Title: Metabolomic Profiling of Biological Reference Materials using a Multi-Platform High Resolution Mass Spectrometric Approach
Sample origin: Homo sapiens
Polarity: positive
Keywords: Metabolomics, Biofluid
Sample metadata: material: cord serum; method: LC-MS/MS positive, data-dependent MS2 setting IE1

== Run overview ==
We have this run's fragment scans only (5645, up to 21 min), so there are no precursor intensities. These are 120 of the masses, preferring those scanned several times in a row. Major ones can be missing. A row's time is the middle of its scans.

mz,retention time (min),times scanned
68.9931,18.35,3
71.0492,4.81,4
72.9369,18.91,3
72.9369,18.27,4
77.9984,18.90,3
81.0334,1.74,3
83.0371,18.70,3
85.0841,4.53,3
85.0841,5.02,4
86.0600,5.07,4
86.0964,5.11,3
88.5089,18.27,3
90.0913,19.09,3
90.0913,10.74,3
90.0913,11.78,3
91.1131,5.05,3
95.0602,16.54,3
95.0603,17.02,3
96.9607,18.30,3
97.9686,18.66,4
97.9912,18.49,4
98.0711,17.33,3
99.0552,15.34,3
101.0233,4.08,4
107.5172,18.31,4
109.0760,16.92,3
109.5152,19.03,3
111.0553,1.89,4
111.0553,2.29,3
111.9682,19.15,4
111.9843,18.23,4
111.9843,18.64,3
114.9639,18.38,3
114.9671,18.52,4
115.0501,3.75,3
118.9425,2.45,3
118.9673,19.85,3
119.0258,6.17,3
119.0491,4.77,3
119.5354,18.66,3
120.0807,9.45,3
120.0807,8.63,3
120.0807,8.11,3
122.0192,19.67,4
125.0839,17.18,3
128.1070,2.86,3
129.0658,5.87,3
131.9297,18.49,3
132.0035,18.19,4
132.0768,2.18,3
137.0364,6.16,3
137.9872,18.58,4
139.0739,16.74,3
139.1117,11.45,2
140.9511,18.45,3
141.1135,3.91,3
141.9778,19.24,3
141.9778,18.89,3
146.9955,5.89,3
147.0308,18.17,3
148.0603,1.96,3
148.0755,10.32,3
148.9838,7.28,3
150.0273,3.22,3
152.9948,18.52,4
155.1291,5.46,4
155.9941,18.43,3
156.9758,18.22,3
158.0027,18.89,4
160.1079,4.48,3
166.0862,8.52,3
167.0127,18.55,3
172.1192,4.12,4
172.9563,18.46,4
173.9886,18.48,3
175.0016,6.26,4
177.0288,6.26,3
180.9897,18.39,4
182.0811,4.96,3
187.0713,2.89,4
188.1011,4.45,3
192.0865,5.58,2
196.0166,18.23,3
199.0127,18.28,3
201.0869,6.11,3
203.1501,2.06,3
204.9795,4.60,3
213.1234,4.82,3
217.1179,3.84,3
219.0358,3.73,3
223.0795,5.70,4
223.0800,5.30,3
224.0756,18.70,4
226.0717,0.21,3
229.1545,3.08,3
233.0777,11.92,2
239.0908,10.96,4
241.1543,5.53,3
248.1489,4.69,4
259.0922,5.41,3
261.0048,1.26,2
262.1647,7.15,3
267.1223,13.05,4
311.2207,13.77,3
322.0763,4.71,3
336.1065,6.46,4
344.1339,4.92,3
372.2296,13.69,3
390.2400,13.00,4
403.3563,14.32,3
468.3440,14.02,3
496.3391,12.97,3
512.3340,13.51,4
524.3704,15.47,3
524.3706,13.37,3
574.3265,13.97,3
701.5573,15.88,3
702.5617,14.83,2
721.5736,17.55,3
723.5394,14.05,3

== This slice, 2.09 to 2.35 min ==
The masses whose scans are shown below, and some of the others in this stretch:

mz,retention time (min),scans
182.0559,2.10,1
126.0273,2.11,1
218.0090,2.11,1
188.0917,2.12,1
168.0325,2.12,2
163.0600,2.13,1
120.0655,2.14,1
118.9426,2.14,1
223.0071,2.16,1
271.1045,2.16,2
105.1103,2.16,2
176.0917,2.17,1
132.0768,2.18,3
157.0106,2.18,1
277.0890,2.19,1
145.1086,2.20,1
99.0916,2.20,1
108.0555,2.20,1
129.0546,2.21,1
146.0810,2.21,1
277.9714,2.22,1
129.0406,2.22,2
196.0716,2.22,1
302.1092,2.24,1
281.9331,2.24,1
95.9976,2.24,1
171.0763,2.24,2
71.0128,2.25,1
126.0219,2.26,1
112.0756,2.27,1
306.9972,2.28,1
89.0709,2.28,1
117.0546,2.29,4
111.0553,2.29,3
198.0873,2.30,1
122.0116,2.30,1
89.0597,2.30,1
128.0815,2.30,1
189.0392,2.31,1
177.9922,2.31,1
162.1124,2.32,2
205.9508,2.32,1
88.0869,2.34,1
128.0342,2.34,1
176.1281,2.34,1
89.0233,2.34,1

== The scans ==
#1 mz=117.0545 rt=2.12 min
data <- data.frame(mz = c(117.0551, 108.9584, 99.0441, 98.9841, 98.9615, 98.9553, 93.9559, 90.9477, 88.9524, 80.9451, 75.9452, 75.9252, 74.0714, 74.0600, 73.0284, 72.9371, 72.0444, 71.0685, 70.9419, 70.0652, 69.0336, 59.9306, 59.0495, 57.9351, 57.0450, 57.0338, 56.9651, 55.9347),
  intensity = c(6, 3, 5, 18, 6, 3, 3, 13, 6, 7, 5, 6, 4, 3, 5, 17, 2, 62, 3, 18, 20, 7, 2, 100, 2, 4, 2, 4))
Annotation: Fragments with one fitting formula: 73.0284 C3H5O2+, 69.0336 C4H5O+.

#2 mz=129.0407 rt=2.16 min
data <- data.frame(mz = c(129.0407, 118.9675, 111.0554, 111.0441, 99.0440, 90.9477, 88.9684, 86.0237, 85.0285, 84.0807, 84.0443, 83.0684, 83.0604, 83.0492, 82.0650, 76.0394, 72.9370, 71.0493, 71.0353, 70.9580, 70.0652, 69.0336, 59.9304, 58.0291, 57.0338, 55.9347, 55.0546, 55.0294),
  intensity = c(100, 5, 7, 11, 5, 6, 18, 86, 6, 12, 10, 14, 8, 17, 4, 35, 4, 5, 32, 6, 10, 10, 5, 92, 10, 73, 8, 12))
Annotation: Likely formula C3H4N4O2 ([M+H]+, ion C3H5N4O2+).

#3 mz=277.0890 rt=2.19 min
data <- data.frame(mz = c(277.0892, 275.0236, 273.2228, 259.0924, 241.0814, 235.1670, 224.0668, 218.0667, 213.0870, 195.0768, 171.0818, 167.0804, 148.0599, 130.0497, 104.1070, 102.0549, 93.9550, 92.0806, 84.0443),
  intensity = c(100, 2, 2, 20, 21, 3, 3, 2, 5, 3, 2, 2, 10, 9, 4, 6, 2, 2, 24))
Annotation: The ion is C9H18NaO8+. This ion alone may not settle the call.

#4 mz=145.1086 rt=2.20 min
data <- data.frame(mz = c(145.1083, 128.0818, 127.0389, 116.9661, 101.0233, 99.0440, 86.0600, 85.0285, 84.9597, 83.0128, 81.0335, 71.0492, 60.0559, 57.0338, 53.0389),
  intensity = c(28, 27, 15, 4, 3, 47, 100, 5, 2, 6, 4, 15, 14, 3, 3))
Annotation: [M+H]+ of C5H12N4O, probably 4-guanidinobutanamide, NC(=O)CCCN=C(N)N. Estimated probability 0.72.
Structure candidates for C5H12N4O [M+H]+, most likely first:
- 4-guanidinobutanamide, NC(=O)CCCN=C(N)N 0.72
- 4-(hydrazinylmethylideneamino)butanamide, NN=CNCCCC(N)=O 0.05
- other 0.23
Fragment ions:
- 145.1083 = C5H13N4O+ (precursor)
- 128.0818 = C5H10N3O+ (NH3 lost)
- 86.0600 = C4H8NO+ from *CCCC(N)=O

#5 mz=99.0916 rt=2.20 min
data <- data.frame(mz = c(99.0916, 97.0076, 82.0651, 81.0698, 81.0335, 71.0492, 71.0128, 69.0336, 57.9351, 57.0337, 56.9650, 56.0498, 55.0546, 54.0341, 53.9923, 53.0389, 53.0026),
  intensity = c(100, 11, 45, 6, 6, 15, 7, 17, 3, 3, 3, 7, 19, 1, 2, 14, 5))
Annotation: Likely formula C5H10N2 ([M+H]+, ion C5H11N2+). Estimated probability 0.80.
Fragment ions:
- 99.0916 = C5H11N2+ (precursor)
- 82.0651 = C5H8N+ (NH3 lost)
- 56.0498 = C3H6N+ (C2H5N lost)
- 55.0546 = C4H7+ (CH4N2 lost)
- 53.0389 = C4H5+ (CH6N2 lost)

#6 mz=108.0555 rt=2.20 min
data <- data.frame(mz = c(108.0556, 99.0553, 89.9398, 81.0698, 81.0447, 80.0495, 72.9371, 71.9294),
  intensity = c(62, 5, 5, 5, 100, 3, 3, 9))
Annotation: Likely formula C5H5N3 ([M+H]+, ion C5H6N3+). Estimated probability 0.89.
Structure candidates for C5H5N3 [M+H]+, most likely first:
- 2-(1H-pyrazol-5-yl)acetonitrile, N#CCc1ccn[nH]1 0.07
- 2-(1H-imidazol-5-yl)acetonitrile, N#CCc1cnc[nH]1 0.07
- other 0.86
Fragment ions:
- 108.0556 = C5H6N3+ (precursor)
- 81.0447 = C4H5N2+ (HCN lost)

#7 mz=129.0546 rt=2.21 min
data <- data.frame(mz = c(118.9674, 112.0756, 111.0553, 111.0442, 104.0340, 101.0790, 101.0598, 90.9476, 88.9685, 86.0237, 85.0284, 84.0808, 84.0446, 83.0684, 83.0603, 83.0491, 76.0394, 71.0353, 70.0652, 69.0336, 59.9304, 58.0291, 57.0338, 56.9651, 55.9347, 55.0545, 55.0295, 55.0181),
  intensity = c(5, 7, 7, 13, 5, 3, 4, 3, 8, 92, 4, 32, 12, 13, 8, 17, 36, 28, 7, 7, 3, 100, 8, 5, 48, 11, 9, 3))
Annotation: Mass differences fit H2O to 111.0442, CH2O2 to 83.0491, C2H2O3 to 55.0545. Fragments with one fitting formula: 111.0442 C6H7O2+, 86.0237 C3H4NO2+, 84.0446 C4H6NO+, 83.0603 C4H7N2+, 83.0491 C5H7O+, 69.0336 C4H5O+, 58.0291 C2H4NO+, 57.0338 C3H5O+, 55.0545 C4H7+, 55.0295 C2H3N2+.

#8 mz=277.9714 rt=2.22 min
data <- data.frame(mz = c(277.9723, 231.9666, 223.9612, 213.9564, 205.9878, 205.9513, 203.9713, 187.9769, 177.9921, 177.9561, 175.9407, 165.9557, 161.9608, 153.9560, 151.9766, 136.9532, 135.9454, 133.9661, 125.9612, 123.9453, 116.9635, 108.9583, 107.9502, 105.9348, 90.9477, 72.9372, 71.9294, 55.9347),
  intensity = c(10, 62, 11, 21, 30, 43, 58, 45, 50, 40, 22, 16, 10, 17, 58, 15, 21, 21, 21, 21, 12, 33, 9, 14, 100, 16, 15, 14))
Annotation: Likely inorganic or metal-containing ion. Estimated probability 0.80.

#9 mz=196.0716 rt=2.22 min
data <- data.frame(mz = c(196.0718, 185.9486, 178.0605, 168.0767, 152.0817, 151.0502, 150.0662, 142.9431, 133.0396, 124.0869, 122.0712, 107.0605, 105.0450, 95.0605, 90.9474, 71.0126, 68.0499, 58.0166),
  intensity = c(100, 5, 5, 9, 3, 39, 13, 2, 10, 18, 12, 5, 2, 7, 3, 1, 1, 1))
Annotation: Likely formula C8H9N3O3 ([M+H]+, ion C8H10N3O3+). Estimated probability 0.78. Likely class: Carboxylic acids and derivatives.
Fragment ions:
- 196.0718 = C8H10N3O3+ (precursor)
- 178.0605 = C8H8N3O2+ (H2O lost)
- 168.0767 = C7H10N3O2+ (CO lost)
- 152.0817 = C7H10N3O+ (CO2 lost)
- 151.0502 = C7H7N2O2+ (CH3NO lost)
- 150.0662 = C7H8N3O+ (CH2O2 lost)
- 133.0396 = C7H5N2O+ (CH5NO2 lost)
- 124.0869 = C6H10N3+ (C2O3 lost)
- 122.0712 = C6H8N3+ (C2H2O3 lost)
- 107.0605 = C6H7N2+ (C2H3NO3 lost)
- 95.0605 = C5H7N2+

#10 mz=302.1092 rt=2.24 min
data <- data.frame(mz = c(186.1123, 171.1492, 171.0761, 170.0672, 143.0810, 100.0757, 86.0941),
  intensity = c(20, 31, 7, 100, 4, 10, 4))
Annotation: Tentative composition C10H16N5O6+. Estimated probability 0.51.
Fragment ions:
- 171.0761 = C7H11N2O3+
- 170.0672 = C5H8N5O2+
- 143.0810 = C6H11N2O2+
- 100.0757 = C5H10NO+

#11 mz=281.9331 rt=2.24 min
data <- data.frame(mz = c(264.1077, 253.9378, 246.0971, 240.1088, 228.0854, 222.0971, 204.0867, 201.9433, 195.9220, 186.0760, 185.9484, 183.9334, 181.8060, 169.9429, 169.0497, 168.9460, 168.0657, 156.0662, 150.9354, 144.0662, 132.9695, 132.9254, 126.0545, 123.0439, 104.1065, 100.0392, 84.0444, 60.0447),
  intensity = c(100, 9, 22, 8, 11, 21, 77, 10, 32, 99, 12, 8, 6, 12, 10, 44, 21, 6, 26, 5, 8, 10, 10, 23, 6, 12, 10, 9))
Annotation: Fragments with one fitting formula: 60.0447 C2H6NO+.

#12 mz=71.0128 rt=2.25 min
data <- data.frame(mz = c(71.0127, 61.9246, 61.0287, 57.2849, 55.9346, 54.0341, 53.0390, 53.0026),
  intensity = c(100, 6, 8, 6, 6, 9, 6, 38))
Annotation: The ion is C3H3O2+. This ion alone may not settle the call.

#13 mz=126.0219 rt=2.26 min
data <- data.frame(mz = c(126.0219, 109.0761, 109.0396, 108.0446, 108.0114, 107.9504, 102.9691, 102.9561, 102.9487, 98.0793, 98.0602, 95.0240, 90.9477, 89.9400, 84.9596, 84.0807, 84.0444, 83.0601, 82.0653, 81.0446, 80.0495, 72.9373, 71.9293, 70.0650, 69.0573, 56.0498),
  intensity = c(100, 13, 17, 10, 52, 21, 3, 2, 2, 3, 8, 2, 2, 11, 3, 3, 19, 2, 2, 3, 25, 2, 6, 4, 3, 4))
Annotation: [M+H]+ of C2H7NO3S, probably Taurine, NCCS(=O)(=O)O.

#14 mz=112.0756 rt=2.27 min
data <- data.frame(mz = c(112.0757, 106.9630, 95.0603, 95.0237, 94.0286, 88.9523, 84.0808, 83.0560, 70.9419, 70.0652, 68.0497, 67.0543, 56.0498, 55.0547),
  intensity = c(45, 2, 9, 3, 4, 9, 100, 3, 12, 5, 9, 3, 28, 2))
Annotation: The ion is C6H10NO+. Estimated probability 1.00.
Structure candidates for C6H11NO2 [M+H-H2O]+, most likely first:
- Pipecolic acid, O=C(O)C1CCCCN1 0.15
- cycloleucine, NC1(C(=O)O)CCCC1 0.04
- other 0.81
Fragment ions:
- 112.0757 = C6H10NO+ (precursor)
- 84.0808 = C5H10N+ (CO lost)
- 70.0652 = C4H8N+ (C2H2O lost)
- 68.0497 = C4H6N+ (C2H4O lost)
- 56.0498 = C3H6N+ (C3H4O lost)

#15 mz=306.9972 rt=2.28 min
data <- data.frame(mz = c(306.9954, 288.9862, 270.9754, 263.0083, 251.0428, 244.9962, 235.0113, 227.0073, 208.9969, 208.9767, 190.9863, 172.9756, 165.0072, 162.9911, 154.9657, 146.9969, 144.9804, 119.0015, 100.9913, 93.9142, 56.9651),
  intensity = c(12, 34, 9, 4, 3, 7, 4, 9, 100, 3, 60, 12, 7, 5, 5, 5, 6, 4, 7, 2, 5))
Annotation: Probably not a sample metabolite as such: calcium adduct ion, CaC8H11O10+. Estimated probability 0.92.

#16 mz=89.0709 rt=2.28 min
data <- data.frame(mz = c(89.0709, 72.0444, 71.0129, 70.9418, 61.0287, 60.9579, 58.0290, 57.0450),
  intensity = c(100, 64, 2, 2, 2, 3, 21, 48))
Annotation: The ion is C3H9N2O+. May be an in-source fragment. Estimated probability 1.00.
Fragment ions:
- 89.0709 = C3H9N2O+ (precursor)
- 72.0444 = C3H6NO+ (NH3 lost)
- 58.0290 = C2H4NO+ (CH5N lost)
- 57.0450 = C2H5N2+ (CH4O lost)

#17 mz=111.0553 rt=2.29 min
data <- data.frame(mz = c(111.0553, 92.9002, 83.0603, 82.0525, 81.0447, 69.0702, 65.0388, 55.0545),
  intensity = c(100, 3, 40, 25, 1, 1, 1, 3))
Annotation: [M+H]+ of C5H6N2O, probably Imidazole-4-acetaldehyde, O=CCc1c[nH]cn1. Estimated probability 0.74. Likely class: Azoles.
Structure candidates for C5H6N2O [M+H]+, most likely first:
- Imidazole-4-acetaldehyde, O=CCc1c[nH]cn1 0.74
- other 0.26
Fragment ions:
- 111.0553 = C5H7N2O+ (precursor)
- 83.0603 = C4H7N2+ (CO lost)
- 55.0545 = C4H7+ (CN2O lost)

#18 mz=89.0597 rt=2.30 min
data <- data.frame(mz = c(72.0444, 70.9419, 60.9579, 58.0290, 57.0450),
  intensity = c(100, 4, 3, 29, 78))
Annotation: Tentative composition C4H9O2+. Some main peaks are unassigned, so the spectrum may be mixed.

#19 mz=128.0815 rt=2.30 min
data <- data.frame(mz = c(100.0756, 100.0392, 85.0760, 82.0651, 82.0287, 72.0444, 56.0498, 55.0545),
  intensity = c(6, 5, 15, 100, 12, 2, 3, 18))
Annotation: The ion is C5H10N3O+.

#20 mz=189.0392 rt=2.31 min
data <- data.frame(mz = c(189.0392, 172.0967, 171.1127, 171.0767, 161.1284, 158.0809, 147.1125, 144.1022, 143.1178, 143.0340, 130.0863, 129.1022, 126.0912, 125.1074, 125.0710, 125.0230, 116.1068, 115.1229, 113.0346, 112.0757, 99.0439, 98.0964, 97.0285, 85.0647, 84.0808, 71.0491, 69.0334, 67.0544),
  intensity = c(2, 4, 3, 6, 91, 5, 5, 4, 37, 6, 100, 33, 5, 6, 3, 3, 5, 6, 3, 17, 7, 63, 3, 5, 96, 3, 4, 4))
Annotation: Fragments with one fitting formula: 143.0340 C6H7O4+, 99.0439 C5H7O2+.

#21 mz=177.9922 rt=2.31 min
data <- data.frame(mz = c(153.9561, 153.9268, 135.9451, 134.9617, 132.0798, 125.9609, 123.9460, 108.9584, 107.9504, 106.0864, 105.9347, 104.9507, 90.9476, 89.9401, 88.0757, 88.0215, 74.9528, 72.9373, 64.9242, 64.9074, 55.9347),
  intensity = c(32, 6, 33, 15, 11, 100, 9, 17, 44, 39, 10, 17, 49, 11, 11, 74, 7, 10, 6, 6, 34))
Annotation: Likely inorganic or metal-containing ion. Estimated probability 0.80.

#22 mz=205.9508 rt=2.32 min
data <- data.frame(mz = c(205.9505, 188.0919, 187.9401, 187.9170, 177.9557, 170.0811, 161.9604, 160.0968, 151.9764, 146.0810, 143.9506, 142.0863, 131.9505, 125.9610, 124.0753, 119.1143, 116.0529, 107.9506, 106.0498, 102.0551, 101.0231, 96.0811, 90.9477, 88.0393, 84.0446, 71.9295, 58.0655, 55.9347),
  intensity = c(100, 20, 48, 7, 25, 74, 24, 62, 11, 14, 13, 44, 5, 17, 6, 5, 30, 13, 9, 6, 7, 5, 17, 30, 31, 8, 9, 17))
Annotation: Mass differences fit H2O to 187.9401, CO to 177.9557, CO2 to 161.9604.

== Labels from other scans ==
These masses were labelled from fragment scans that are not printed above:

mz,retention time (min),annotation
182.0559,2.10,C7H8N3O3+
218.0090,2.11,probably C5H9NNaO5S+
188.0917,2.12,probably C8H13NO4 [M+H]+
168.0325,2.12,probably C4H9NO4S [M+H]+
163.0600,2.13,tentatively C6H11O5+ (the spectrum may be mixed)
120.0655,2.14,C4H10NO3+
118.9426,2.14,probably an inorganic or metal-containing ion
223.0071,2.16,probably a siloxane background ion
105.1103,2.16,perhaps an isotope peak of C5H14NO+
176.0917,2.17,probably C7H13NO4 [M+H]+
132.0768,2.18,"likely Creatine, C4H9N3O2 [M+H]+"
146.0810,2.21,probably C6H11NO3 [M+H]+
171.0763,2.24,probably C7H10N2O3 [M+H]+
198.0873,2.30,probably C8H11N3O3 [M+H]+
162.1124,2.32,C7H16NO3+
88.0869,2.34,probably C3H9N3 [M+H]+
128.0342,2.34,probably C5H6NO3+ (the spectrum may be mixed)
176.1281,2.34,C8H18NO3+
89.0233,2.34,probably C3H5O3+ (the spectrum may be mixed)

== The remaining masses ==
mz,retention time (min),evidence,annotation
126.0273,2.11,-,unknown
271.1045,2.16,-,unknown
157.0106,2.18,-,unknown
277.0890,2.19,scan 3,probably C9H18NaO8+
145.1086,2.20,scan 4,"likely 4-guanidinobutanamide, C5H12N4O [M+H]+"
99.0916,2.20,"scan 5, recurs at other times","probably C5H10N2 [M+H]+ (perhaps background, or a peak's tail)"
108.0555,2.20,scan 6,probably C5H5N3 [M+H]+
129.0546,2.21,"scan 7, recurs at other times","unknown (perhaps background, or a peak's tail)"
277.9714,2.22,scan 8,probably an inorganic or metal-containing ion
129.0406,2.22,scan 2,probably C3H4N4O2 [M+H]+
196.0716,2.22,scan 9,probably C8H9N3O3 [M+H]+
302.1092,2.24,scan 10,tentatively C10H16N5O6+
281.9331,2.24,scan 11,unknown
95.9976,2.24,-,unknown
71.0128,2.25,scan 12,probably C3H3O2+
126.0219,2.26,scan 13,"likely Taurine, C2H7NO3S [M+H]+"
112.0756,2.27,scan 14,C6H10NO+
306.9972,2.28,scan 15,probably a calcium adduct ion
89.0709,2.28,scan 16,C3H9N2O+
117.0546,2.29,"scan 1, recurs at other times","unknown (perhaps background, or a peak's tail)"
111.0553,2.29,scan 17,"likely Imidazole-4-acetaldehyde, C5H6N2O [M+H]+"
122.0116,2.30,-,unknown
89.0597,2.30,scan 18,tentatively C4H9O2+ (the spectrum may be mixed)
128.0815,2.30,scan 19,probably C5H10N3O+
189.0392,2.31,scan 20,unknown
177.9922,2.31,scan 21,probably an inorganic or metal-containing ion
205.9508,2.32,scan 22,unknown